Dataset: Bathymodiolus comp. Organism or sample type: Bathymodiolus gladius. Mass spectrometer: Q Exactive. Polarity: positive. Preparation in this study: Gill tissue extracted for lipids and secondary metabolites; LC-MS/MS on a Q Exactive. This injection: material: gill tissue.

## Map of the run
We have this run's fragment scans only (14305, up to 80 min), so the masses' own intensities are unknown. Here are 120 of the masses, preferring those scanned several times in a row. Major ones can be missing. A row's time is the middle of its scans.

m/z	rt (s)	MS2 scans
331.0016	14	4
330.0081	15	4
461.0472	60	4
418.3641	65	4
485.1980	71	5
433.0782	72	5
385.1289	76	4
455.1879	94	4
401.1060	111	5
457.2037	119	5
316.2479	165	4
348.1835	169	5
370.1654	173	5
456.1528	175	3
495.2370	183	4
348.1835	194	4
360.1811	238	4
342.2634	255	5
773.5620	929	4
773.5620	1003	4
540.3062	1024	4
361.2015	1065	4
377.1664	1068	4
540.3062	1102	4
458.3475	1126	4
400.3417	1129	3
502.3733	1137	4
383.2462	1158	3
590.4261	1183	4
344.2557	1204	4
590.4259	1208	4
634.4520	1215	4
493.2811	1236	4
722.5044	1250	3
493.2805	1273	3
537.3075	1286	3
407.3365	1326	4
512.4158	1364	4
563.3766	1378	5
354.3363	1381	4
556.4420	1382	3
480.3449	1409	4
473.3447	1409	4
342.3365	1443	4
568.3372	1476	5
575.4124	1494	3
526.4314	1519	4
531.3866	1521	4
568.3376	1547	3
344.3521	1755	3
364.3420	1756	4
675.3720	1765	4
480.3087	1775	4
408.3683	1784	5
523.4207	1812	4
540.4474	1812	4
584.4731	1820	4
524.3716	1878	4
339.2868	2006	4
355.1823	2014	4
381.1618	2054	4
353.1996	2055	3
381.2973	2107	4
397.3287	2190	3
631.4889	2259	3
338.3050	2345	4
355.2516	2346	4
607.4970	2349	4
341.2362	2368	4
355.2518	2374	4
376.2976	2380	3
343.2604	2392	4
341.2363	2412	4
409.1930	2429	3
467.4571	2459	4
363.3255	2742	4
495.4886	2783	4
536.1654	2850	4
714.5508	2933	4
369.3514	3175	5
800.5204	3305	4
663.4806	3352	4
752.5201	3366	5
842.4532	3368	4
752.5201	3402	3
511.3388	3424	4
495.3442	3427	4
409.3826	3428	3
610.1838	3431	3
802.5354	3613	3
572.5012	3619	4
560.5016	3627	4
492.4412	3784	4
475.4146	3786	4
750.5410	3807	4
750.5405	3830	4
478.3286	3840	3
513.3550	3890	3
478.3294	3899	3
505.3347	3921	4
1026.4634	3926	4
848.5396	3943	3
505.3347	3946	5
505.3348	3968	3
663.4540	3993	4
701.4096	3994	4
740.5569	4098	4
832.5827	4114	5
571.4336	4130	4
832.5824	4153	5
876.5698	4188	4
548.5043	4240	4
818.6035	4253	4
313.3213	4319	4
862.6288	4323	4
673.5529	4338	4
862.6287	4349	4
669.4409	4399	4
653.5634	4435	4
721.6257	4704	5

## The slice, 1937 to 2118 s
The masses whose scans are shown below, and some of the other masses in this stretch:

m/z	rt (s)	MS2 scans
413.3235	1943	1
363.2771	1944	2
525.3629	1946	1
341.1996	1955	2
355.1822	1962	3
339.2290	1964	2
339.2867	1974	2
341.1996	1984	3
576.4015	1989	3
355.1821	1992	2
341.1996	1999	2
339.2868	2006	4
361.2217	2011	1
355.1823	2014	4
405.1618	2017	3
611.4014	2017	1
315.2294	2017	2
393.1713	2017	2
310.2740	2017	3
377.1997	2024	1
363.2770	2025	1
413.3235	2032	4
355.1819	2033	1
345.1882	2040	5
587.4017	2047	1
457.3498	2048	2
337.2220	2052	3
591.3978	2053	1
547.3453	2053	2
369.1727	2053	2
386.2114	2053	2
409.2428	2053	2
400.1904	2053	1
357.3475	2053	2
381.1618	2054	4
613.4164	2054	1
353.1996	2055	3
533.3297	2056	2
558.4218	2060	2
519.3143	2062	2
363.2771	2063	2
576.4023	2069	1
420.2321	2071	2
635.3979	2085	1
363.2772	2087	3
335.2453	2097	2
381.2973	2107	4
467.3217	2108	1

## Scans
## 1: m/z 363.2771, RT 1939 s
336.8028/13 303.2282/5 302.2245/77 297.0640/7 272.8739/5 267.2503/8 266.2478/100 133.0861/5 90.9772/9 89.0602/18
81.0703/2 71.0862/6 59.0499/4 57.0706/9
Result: Small ions: 89.0602 C4H9O2+, 71.0862 C5H11+. No formula scored well. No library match.

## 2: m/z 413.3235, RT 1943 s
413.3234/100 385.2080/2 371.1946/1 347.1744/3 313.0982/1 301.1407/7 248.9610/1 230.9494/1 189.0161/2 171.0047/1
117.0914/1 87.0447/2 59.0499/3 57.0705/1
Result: Small ions: 117.0914 C6H13O2+, 87.0447 C4H7O2+, 57.0705 C4H9+. No formula scored well. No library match.

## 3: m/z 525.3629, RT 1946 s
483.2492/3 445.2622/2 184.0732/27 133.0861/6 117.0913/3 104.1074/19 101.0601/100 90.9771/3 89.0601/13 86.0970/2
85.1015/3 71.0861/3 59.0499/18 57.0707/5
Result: Likely formula C26H52O10 ([M+H]+, ion C26H53O10+).
Ranked candidates for C26H52O10 [M+H]+:
  0.07 CC(=O)OCC(C)OCC(C)OCC(C)OCC(C)OCC(C)OCC(C)OCC(C)OCC(C)O (in silico)
  0.05 CC(=O)OC(C)COC(C)COC(C)COC(C)COC(C)COC(C)COC(C)COC(C)CO (in silico)
  0.04 CC(=O)OCCCOCCCOCCCOCCCOCCCOCCCOCCCOCCCO
  0.84 none of these
Assigned peaks:
  133.0861: C6H13O3+
  101.0601: C5H9O2+
  89.0601: C4H9O2+
  59.0499: C3H7O+
  57.0707: C4H9+

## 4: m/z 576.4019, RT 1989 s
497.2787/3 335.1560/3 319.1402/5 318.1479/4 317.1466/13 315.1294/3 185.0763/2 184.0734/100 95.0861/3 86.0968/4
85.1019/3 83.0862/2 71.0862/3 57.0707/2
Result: Likely the lipid LPC 22:2 (C30H58NO7P, [M+H]+).
Assigned peaks:
  184.0734: C5H15NO4P+
  86.0968: C5H12N+

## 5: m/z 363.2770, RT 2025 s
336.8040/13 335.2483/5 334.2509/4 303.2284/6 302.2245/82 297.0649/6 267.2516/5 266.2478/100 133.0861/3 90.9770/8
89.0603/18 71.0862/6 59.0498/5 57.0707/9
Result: Small ions: 89.0603 C4H9O2+, 71.0862 C5H11+. No formula scored well. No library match.

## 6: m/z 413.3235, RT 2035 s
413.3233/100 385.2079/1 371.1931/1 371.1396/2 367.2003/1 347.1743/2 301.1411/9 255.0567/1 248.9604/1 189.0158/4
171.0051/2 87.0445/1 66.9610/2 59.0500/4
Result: Small ions: 87.0445 C4H7O2+. No formula scored well. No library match.

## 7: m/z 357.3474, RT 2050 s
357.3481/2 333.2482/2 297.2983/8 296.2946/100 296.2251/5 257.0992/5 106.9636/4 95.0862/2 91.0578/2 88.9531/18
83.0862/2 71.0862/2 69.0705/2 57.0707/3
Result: Best ion formula, uncertain: C21H45N2O2+.

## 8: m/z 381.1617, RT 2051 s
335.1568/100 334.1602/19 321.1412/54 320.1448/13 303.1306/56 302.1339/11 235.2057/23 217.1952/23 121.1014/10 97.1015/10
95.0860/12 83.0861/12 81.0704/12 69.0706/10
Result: Losses from the precursor: CH2O2 to 335.1568, C2H4O2 to 321.1412. Small ions: 121.1014 C9H13+, 97.1015 C7H13+, 95.0860 C7H11+, 83.0861 C6H11+, 81.0704 C6H9+, 69.0706 C5H9+. Tentative formulas, best first: C13H25N4O9+ 0.32. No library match.

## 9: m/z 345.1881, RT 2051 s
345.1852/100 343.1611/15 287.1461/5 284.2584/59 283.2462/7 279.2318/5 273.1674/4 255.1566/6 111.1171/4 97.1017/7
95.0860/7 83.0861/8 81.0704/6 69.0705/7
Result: Small ions: 111.1171 C8H15+, 97.1017 C7H13+, 95.0860 C7H11+, 83.0861 C6H11+, 81.0704 C6H9+, 69.0705 C5H9+. No formula scored well. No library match.

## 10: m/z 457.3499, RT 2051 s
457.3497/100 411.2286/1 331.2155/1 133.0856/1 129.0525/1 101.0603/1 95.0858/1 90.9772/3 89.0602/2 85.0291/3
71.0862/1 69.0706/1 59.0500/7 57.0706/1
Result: Small ions: 101.0603 C5H9O2+, 95.0858 C7H11+, 89.0602 C4H9O2+, 85.0291 C4H5O2+, 71.0862 C5H11+, 69.0706 C5H9+. No formula scored well. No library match.

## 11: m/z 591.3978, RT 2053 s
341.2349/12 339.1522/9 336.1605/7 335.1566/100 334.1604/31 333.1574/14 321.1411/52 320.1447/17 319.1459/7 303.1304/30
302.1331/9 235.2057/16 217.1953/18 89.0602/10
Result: Small ions: 89.0602 C4H9O2+. No formula scored well. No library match.

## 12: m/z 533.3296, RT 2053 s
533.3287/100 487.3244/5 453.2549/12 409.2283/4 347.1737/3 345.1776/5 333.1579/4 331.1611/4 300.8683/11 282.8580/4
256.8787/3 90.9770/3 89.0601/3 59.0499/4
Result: Small ions: 89.0601 C4H9O2+. No formula scored well. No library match.

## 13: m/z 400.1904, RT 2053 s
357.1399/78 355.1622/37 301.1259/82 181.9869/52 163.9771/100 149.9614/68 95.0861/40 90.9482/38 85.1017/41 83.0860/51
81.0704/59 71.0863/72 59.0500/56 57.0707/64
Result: Small ions: 95.0861 C7H11+, 85.1017 C6H13+, 83.0860 C6H11+, 81.0704 C6H9+. No formula scored well. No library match.

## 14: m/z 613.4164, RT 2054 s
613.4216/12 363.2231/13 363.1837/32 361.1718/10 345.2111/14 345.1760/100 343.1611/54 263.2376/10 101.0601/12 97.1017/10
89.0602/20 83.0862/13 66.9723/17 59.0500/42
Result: Small ions: 101.0601 C5H9O2+, 97.1017 C7H13+, 89.0602 C4H9O2+, 83.0862 C6H11+. No formula scored well. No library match.

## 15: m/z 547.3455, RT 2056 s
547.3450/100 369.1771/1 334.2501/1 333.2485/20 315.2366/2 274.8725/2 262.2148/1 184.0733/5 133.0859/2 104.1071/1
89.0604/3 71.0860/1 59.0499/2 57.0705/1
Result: The ion is C26H52NaO10+. This ion alone may not settle the call.

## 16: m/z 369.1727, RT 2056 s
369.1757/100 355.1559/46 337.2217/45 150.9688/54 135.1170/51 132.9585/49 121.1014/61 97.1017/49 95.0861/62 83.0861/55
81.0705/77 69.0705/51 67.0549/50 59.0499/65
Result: Small ions: 135.1170 C10H15+, 121.1014 C9H13+, 97.1017 C7H13+, 95.0861 C7H11+, 83.0861 C6H11+, 81.0705 C6H9+, 69.0705 C5H9+, 67.0549 C5H7+. No formula scored well. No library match.

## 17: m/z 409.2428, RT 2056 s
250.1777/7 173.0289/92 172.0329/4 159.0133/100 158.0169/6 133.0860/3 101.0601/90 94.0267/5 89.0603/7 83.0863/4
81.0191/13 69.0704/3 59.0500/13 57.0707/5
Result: Small ions: 101.0601 C5H9O2+, 89.0603 C4H9O2+. No formula scored well. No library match.

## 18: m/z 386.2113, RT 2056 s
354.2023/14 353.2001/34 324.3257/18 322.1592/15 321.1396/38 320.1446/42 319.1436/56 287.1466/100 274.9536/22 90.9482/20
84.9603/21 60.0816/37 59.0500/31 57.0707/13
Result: No formula scored well. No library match.

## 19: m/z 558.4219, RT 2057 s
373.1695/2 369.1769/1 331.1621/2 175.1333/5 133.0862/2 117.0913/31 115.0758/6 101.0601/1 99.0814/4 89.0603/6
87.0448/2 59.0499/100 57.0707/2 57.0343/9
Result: [M+NH4]+ of C27H56O10; best candidate, uncertain: PPG (9), CC(O)COC(C)COC(C)COC(C)COC(C)COC(C)COC(C)COC(C)COC(C)CO. Likely class: Organooxygen compounds.
Ranked candidates for C27H56O10 [M+NH4]+:
  0.58 PPG (9), CC(O)COC(C)COC(C)COC(C)COC(C)COC(C)COC(C)COC(C)COC(C)CO
  0.42 none of these
Assigned peaks:
  175.1333: C9H19O3+
  117.0913: C6H13O2+
  115.0758: C6H11O2+
  89.0603: C4H9O2+
  59.0499: C3H7O+
  57.0343: C3H5O+

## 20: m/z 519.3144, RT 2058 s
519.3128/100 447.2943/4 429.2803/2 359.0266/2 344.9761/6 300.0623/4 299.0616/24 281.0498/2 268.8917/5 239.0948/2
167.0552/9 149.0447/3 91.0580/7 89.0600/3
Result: Reads as siloxane background ion.

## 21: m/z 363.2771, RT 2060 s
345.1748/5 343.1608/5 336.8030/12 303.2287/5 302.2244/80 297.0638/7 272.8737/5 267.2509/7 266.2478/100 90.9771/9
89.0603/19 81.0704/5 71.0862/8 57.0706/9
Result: Small ions: 89.0603 C4H9O2+, 71.0862 C5H11+, 57.0706 C4H9+. No formula scored well. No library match.

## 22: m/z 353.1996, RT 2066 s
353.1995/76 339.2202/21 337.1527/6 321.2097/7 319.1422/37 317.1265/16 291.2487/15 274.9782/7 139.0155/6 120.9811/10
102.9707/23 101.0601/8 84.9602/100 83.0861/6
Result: Small ions: 101.0601 C5H9O2+, 83.0861 C6H11+. No formula scored well. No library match.

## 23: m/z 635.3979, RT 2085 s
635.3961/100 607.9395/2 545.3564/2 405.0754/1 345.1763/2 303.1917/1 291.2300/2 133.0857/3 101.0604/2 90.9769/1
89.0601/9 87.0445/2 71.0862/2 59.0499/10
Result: Small ions: 101.0604 C5H9O2+, 89.0601 C4H9O2+, 87.0445 C4H7O2+, 71.0862 C5H11+. No formula scored well. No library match.

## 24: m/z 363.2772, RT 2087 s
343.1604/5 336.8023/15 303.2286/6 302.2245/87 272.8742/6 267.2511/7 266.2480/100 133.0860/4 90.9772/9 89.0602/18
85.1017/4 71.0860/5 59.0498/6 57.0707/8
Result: Small ions: 89.0602 C4H9O2+, 71.0860 C5H11+, 59.0498 C3H7O+. No formula scored well. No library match.

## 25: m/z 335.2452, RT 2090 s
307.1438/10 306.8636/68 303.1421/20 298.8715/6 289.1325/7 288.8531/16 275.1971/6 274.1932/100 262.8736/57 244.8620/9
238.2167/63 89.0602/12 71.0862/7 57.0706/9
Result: Small ions: 89.0602 C4H9O2+, 71.0862 C5H11+. No formula scored well. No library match.

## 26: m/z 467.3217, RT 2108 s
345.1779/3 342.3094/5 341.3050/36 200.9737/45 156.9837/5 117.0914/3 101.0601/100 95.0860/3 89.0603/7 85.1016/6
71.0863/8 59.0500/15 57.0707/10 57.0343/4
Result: Likely formula C23H46O9 ([M+H]+, ion C23H47O9+).
Ranked candidates for C23H46O9 [M+H]+:
  0.10 CC(=O)OC(C)COC(C)COC(C)COC(C)COC(C)COC(C)COC(C)CO (in silico)
  0.04 CC(=O)OCC(C)OCC(C)OCC(C)OCC(C)OCC(C)OCC(C)OCC(C)O (in silico)
  0.86 none of these
Assigned peaks:
  101.0601: C5H9O2+
  89.0603: C4H9O2+
  85.1016: C6H13+
  71.0863: C5H11+
  59.0500: C3H7O+
  57.0707: C4H9+
  57.0343: C3H5O+

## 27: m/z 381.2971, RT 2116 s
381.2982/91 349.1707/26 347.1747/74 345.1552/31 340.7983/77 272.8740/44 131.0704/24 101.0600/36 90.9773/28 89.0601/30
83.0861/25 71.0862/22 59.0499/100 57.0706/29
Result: Likely formula C21H42O4 ([M+Na]+, ion C21H42NaO4+).
Assigned peaks:
  381.2982: C21H42NaO4+ (precursor)
  131.0704: C6H11O3+
  101.0600: C5H9O2+
  83.0861: C6H11+
  71.0862: C5H11+
  59.0499: C3H7O+
  57.0706: C4H9+

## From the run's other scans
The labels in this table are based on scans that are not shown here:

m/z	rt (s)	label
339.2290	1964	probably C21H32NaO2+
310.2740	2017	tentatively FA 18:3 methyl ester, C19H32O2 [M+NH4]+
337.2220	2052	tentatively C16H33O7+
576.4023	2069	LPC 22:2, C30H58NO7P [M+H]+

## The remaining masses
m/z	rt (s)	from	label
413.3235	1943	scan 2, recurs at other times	unlabelled (perhaps background, or a peak's tail)
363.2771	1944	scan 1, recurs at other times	unlabelled (perhaps background, or a peak's tail)
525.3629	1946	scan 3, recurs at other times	probably C26H52O10 [M+H]+ (perhaps background, or a peak's tail)
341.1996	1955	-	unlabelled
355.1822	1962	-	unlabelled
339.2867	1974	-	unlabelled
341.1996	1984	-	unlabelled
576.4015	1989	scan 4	likely LPC 22:2, C30H58NO7P [M+H]+
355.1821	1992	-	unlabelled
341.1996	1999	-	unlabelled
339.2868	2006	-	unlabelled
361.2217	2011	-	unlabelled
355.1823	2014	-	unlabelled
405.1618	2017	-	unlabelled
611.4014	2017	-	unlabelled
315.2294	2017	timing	probably [M+Na]+ of the molecule that gives 310.2740 (tentatively FA 18:3 methyl ester)
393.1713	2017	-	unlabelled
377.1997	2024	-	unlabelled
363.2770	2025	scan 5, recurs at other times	unlabelled (perhaps background, or a peak's tail)
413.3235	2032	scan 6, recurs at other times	unlabelled (perhaps background, or a peak's tail)
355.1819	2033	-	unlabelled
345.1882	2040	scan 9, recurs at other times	unlabelled (perhaps background, or a peak's tail)
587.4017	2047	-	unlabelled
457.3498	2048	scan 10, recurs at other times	unlabelled (perhaps background, or a peak's tail)
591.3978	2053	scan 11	unlabelled
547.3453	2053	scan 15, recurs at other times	probably C26H52NaO10+ (perhaps background, or a peak's tail)
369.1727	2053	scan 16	unlabelled
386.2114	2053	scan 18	unlabelled
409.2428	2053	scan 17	unlabelled
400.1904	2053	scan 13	unlabelled
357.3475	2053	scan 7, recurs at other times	tentatively C21H45N2O2+ (perhaps background, or a peak's tail)
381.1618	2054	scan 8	unlabelled
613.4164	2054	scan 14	unlabelled
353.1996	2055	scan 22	unlabelled
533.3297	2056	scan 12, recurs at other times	unlabelled (perhaps background, or a peak's tail)
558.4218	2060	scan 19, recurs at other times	tentatively PPG (9), C27H56O10 [M+NH4]+, usually a lab contaminant (perhaps background, or a peak's tail)
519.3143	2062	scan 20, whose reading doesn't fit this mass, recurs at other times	unlabelled (perhaps background, or a peak's tail)
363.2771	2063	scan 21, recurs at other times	unlabelled (perhaps background, or a peak's tail)
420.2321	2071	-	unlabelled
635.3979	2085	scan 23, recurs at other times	unlabelled (perhaps background, or a peak's tail)
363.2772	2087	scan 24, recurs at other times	unlabelled (perhaps background, or a peak's tail)
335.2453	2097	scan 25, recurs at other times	unlabelled (perhaps background, or a peak's tail)
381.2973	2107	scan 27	probably C21H42O4 [M+Na]+
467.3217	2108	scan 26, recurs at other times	probably C23H46O9 [M+H]+ (perhaps background, or a peak's tail)

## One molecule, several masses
- At 2017 s, 2 masses probably come from one molecule, tentatively FA 18:3 methyl ester (C19H32O2): 310.2740 [M+NH4]+ and 315.2294 [M+Na]+.